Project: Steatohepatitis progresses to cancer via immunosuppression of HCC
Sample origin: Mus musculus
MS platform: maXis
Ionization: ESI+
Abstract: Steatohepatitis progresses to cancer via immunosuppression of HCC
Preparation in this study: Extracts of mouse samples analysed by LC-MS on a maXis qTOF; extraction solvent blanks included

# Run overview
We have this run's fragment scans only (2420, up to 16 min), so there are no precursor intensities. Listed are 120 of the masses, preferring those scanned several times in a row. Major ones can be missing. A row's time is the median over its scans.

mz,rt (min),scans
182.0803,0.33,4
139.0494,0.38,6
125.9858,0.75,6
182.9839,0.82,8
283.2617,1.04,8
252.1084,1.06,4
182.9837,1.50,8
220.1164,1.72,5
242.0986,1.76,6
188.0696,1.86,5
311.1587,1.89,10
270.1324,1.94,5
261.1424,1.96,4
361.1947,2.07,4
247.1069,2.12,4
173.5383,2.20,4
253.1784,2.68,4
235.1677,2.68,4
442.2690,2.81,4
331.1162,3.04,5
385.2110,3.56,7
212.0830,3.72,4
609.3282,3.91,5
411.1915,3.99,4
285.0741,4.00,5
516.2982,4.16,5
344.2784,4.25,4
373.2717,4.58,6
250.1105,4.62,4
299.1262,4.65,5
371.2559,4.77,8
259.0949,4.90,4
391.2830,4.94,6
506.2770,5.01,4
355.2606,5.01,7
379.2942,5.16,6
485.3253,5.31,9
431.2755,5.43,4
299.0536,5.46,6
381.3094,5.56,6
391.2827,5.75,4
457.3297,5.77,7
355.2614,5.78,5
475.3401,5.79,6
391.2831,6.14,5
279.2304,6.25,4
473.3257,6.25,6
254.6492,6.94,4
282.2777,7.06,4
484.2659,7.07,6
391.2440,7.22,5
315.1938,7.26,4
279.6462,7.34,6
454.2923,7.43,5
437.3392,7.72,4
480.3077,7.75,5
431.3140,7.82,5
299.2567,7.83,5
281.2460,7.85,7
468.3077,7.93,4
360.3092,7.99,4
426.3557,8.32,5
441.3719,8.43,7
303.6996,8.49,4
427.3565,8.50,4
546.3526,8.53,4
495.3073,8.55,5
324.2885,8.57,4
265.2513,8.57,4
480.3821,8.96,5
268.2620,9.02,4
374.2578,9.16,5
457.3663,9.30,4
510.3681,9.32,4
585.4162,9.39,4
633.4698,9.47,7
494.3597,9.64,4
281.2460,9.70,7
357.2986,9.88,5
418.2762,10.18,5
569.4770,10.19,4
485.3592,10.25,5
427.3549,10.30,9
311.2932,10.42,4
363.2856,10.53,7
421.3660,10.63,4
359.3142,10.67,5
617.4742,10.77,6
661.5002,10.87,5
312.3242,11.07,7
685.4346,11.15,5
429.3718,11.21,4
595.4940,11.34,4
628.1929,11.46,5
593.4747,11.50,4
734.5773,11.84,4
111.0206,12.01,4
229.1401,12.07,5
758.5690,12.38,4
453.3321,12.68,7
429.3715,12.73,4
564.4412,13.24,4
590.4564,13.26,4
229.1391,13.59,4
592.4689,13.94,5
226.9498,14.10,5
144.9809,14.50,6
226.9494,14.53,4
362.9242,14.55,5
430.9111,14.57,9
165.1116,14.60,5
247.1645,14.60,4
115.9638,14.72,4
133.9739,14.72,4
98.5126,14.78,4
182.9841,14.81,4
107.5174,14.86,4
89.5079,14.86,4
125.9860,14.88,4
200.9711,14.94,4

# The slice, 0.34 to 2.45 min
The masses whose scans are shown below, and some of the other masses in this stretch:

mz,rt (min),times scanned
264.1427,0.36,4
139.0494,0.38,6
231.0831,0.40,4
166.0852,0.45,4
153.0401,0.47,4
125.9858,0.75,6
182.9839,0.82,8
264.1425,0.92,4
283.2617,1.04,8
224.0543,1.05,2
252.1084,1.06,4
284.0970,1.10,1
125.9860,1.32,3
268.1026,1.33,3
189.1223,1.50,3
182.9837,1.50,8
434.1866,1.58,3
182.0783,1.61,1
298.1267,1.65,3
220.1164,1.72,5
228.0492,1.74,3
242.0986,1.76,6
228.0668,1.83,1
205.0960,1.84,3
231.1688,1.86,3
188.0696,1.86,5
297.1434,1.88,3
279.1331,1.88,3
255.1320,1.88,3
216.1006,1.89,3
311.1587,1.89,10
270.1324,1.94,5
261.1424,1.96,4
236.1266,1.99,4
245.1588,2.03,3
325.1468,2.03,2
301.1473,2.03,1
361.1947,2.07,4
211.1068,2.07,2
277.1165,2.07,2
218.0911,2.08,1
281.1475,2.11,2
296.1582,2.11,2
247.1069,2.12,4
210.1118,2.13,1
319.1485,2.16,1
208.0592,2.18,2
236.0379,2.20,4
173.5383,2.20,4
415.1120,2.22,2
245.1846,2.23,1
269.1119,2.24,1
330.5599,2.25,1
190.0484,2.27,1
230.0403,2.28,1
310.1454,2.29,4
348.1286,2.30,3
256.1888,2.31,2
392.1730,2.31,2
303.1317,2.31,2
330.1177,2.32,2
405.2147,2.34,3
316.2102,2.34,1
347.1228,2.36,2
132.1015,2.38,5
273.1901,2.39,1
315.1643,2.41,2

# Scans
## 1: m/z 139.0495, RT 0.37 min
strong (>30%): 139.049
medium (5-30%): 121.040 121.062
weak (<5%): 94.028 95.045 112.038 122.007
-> C6H7N2O2+; most likely C6H6N2O2 as [M+H]+. No structure assigned.
Fragment ions: m/z 94.028 C5H4NO+ (CH3NO lost); m/z 112.038 C5H6NO2+ (HCN lost); m/z 121.040 C6H5N2O+ (H2O lost); m/z 139.049 precursor
Candidates for C6H6N2O2 [M+H]+, with the chance of each: 2-aminonicotinic acid, Nc1ncccc1C(=O)O: 21%; 2-cyanoethyl-isoxazolin-5-one, N#CCCC1=NOC(=O)C1: 14%; 6-aminonicotinic acid, Nc1ccc(C(=O)O)cn1: 4%; 3-methanimidoyl-1H-pyridine-2,4-dione, N=CC1C(=O)C=CNC1=O: 4%; 1H-1,3-diazepine-5-carboxylic acid, O=C(O)C1=CN=CNC=C1: 4%; something else: 53%

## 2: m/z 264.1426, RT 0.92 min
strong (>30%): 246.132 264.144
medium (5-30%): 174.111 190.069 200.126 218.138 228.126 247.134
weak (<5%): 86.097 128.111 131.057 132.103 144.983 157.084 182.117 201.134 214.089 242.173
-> C11H22NO6+; most likely C11H21NO6 as [M+H]+. No structure assigned. Likely class: Carboxylic acids and derivatives.
Fragment ions: m/z 174.111 C8H16NO3+ (C3H6O3 lost); m/z 182.117 C10H16NO2+; m/z 190.069 C7H12NO5+ (C4H10O lost); m/z 200.126 C10H18NO3+ (CH2O2 + H2O lost); m/z 218.138 C10H20NO4+ (CH2O2 lost); m/z 246.132 C11H20NO5+ (H2O lost); m/z 264.144 precursor
Candidates for C11H21NO6 [M+H]+, with the chance of each: CC(C)CC(NCC(=O)C(O)C(O)CO)C(=O)O: 19%; CC(C)CC(NCC1(O)OCC(O)C1O)C(=O)O (in silico): 11%; CCC(C)C(NCC(=O)C(O)C(O)CO)C(=O)O: 4%; something else: 66%

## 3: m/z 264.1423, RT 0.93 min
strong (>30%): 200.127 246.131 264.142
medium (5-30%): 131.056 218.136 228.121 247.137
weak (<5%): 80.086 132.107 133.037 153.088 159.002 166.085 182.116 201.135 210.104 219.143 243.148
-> C11H22NO6+; most likely C11H21NO6 as [M+H]+. No structure assigned. Likely class: Carboxylic acids and derivatives.
Fragment ions: m/z 166.085 C9H12NO2+; m/z 182.116 C10H16NO2+; m/z 200.127 C10H18NO3+ (CH2O2 + H2O lost); m/z 218.136 C10H20NO4+ (CH2O2 lost); m/z 228.121 C11H18NO4+ (2 H2O lost); m/z 246.131 C11H20NO5+ (H2O lost); m/z 264.142 precursor
Candidates for C11H21NO6 [M+H]+, with the chance of each: CC(C)CC(NCC(=O)C(O)C(O)CO)C(=O)O: 19%; CC(C)CC(NCC1(O)OCC(O)C1O)C(=O)O (in silico): 11%; CCC(C)C(NCC(=O)C(O)C(O)CO)C(=O)O: 4%; something else: 66%

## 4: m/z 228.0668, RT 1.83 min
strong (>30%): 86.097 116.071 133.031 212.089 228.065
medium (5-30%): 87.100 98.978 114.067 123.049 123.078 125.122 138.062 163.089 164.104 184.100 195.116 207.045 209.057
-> Formula: undetermined. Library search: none.

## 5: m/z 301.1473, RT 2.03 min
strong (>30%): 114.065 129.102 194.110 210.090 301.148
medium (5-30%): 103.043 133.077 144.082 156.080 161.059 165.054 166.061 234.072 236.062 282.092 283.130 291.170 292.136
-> Small ions: 156.080 C11H10N+. Formula: undetermined. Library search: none.

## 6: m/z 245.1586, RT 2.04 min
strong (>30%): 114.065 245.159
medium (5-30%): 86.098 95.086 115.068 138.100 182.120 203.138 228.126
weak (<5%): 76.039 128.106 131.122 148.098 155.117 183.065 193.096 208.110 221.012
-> Ion formula probably C10H21N4O3+. A better scan would help confirm this.
Fragment ions: m/z 76.039 C2H6NO2+; m/z 95.086 C7H11+; m/z 114.065 C4H8N3O+; m/z 128.106 C7H14NO+; m/z 155.117 C8H15N2O+ (C2H6N2O2 lost); m/z 203.138 C9H19N2O3+ (CH2N2 lost); m/z 245.159 precursor

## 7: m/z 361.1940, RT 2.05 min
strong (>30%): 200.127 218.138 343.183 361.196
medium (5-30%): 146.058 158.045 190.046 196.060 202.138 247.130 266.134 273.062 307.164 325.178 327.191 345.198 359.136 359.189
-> Ion formula probably C16H29N2O7+. A better scan would help confirm this.

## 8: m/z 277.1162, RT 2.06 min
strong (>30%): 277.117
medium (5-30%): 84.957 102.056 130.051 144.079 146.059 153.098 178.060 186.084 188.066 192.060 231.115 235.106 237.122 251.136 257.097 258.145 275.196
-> Ion formula probably C14H17N2O4+. A better scan would help confirm this.

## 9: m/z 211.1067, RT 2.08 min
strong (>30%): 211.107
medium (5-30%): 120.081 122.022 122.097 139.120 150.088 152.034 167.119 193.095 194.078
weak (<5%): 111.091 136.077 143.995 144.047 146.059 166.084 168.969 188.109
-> C10H15N2O3+; most likely C10H14N2O3 as [M+H]+. No structure assigned.

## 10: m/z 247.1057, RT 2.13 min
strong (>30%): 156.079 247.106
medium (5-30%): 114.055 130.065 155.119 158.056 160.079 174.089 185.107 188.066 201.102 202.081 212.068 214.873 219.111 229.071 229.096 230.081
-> Ion formula probably C13H15N2O3+.
Fragment ions: m/z 114.055 C5H8NO2+; m/z 130.065 C9H8N+; m/z 156.079 C11H10N+ (C2H5NO3 lost); m/z 185.107 C12H13N2+ (CH2O3 lost); m/z 201.102 C12H13N2O+ (CH2O2 lost); m/z 212.068 C13H10NO2+ (H2O + NH3 lost); m/z 219.111 C12H15N2O2+ (CO lost); m/z 229.071 C13H11NO3+•; m/z 229.096 C13H13N2O2+ (H2O lost); m/z 230.081 C13H12NO3+ (NH3 lost); m/z 247.106 precursor

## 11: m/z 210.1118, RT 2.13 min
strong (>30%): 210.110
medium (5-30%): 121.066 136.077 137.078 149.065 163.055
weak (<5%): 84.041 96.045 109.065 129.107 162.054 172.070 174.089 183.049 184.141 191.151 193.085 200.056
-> C11H16NO3+; most likely C11H15NO3 as [M+H]+. No structure assigned.

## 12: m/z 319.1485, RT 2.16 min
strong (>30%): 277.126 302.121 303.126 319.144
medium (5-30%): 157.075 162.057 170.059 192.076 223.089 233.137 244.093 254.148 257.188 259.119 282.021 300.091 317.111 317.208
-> Losses from the precursor: NH3 to 302.121. Small ions: 157.075 C10H9N2+. Formula: undetermined. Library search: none.

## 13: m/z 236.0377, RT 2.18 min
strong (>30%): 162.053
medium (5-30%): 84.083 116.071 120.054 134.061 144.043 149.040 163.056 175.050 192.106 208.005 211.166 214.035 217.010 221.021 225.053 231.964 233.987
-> Ranked ion formulas (unconfirmed): C11H10NO3S+, score 0.15. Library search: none.

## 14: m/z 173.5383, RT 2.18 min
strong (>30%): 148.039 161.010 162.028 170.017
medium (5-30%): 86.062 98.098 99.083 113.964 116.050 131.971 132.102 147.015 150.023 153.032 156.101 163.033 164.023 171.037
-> Formula: undetermined. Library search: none.

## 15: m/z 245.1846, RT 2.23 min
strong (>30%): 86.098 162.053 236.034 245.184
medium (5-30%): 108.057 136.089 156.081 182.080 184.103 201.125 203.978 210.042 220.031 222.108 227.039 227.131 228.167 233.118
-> Ion formula C12H25N2O3+; adduct and structure open. A better scan would help confirm this. Much of the strong signal is not assigned to this ion.

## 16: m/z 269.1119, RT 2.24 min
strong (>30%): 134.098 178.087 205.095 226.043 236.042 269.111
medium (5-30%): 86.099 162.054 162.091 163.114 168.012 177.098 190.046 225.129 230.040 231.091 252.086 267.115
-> Ion formula probably C12H17N2O5+.

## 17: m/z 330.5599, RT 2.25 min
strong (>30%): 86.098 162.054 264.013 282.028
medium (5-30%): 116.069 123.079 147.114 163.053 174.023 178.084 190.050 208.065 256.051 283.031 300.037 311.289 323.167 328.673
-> Small ions: 116.069 C5H10NO2+. Formula: undetermined. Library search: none.

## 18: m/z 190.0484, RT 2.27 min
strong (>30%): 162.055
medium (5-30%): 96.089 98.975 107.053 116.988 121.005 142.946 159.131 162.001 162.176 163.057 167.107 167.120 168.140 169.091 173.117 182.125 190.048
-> Ion formula probably C10H8NO3+. A better scan would help confirm this.

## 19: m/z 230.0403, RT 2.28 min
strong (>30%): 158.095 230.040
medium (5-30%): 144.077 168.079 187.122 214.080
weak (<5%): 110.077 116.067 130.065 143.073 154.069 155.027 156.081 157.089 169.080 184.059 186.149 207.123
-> Small ions: 130.065 C9H8N+. Formula: undetermined. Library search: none.

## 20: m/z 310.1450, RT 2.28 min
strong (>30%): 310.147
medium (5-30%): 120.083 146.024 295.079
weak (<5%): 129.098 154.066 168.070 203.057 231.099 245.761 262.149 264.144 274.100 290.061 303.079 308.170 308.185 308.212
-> Ion formula probably C16H24NO3S+. A better scan would help confirm this.

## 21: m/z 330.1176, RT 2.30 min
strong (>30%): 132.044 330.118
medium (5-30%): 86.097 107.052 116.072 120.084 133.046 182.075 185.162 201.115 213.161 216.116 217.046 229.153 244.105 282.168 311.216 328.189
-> Small ions: 86.097 C5H12N+. Formula: undetermined. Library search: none.

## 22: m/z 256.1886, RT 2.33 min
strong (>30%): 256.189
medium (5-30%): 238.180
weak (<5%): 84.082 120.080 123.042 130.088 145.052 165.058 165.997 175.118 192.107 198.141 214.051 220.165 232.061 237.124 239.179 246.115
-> Ion formula probably C14H26NO3+. A better scan would help confirm this.

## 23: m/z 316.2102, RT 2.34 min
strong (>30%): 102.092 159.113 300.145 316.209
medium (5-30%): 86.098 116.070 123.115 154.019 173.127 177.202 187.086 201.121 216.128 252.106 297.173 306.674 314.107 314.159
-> Ion formula probably C16H30NO5+. A better scan would help confirm this.

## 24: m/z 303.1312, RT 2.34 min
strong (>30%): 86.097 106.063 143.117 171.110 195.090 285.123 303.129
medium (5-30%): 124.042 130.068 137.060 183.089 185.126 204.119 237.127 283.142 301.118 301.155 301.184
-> Small ions: 143.117 C7H15N2O+. Formula: undetermined. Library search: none.

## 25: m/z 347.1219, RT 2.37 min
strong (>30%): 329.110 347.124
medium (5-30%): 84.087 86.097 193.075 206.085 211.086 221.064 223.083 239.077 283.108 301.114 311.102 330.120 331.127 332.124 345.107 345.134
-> Ion formula probably C17H19N2O6+.

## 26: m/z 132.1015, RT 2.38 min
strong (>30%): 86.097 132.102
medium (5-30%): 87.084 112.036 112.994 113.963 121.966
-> Ion formula C6H14NO2+; adduct and structure open. A better scan would help confirm this.

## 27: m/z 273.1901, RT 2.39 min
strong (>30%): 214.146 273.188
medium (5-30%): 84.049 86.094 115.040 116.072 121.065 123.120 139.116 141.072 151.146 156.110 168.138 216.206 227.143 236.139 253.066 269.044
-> Ion formula probably C12H25N4O3+. A better scan would help confirm this.

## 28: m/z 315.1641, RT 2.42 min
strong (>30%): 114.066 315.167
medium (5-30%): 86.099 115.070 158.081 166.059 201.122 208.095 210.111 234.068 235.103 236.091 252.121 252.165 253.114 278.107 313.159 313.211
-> Small ions: 158.081 C7H12NO3+. Formula: undetermined. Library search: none.

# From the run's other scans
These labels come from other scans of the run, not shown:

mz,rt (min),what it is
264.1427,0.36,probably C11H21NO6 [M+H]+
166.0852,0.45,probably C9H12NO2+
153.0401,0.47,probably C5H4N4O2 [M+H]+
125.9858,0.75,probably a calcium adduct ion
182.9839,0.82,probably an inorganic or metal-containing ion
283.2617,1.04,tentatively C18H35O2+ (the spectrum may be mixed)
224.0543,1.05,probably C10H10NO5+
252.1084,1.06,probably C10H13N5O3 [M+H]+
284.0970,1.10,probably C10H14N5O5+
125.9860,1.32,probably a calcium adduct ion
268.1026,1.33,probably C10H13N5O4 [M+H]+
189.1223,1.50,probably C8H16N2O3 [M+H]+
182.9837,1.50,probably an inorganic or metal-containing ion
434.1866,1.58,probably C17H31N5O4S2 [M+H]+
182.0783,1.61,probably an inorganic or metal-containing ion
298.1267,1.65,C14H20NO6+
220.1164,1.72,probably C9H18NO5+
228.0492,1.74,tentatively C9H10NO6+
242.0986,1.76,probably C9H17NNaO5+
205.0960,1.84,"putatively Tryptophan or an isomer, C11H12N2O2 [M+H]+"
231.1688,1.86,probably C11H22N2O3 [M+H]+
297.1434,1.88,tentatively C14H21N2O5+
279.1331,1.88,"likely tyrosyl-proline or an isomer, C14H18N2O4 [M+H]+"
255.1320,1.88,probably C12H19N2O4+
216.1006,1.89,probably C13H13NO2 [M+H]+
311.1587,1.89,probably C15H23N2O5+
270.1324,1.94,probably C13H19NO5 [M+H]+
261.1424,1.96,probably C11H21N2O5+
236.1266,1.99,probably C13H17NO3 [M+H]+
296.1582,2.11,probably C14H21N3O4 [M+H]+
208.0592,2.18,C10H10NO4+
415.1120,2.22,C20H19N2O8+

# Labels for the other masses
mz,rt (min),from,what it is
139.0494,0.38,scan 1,probably C6H6N2O2 [M+H]+
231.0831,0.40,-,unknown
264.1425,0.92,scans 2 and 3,probably C11H21NO6 [M+H]+
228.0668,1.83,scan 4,unknown
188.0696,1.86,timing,probably [M+H-NH3]+ of the molecule that gives 205.0960 (putatively Tryptophan or an isomer)
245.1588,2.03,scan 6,tentatively C10H21N4O3+
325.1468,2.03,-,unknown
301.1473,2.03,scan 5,unknown
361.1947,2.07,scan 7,tentatively C16H29N2O7+
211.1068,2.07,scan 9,probably C10H14N2O3 [M+H]+
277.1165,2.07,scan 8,tentatively C14H17N2O4+
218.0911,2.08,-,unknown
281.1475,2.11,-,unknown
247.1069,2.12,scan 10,tentatively C13H15N2O3+
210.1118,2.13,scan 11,probably C11H15NO3 [M+H]+
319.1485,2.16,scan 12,unknown
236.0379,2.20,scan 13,unknown
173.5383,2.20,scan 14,unknown
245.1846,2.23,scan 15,probably C12H25N2O3+ (the spectrum may be mixed)
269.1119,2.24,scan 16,tentatively C12H17N2O5+
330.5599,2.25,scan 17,unknown
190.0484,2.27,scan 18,tentatively C10H8NO3+
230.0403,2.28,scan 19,unknown
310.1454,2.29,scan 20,tentatively C16H24NO3S+
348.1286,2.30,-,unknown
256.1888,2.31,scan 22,tentatively C14H26NO3+
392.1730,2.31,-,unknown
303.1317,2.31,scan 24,unknown
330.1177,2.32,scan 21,unknown
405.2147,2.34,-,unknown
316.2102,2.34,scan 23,tentatively C16H30NO5+
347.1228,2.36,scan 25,tentatively C17H19N2O6+
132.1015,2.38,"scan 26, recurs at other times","probably C6H14NO2+ (perhaps background, or a peak's tail)"
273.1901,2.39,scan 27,tentatively C12H25N4O3+
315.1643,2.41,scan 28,unknown

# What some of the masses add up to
- At 1.84 min, 2 masses probably come from one molecule, putatively Tryptophan or an isomer (C11H12N2O2): 205.0960 [M+H]+ and 188.0696 [M+H-NH3]+.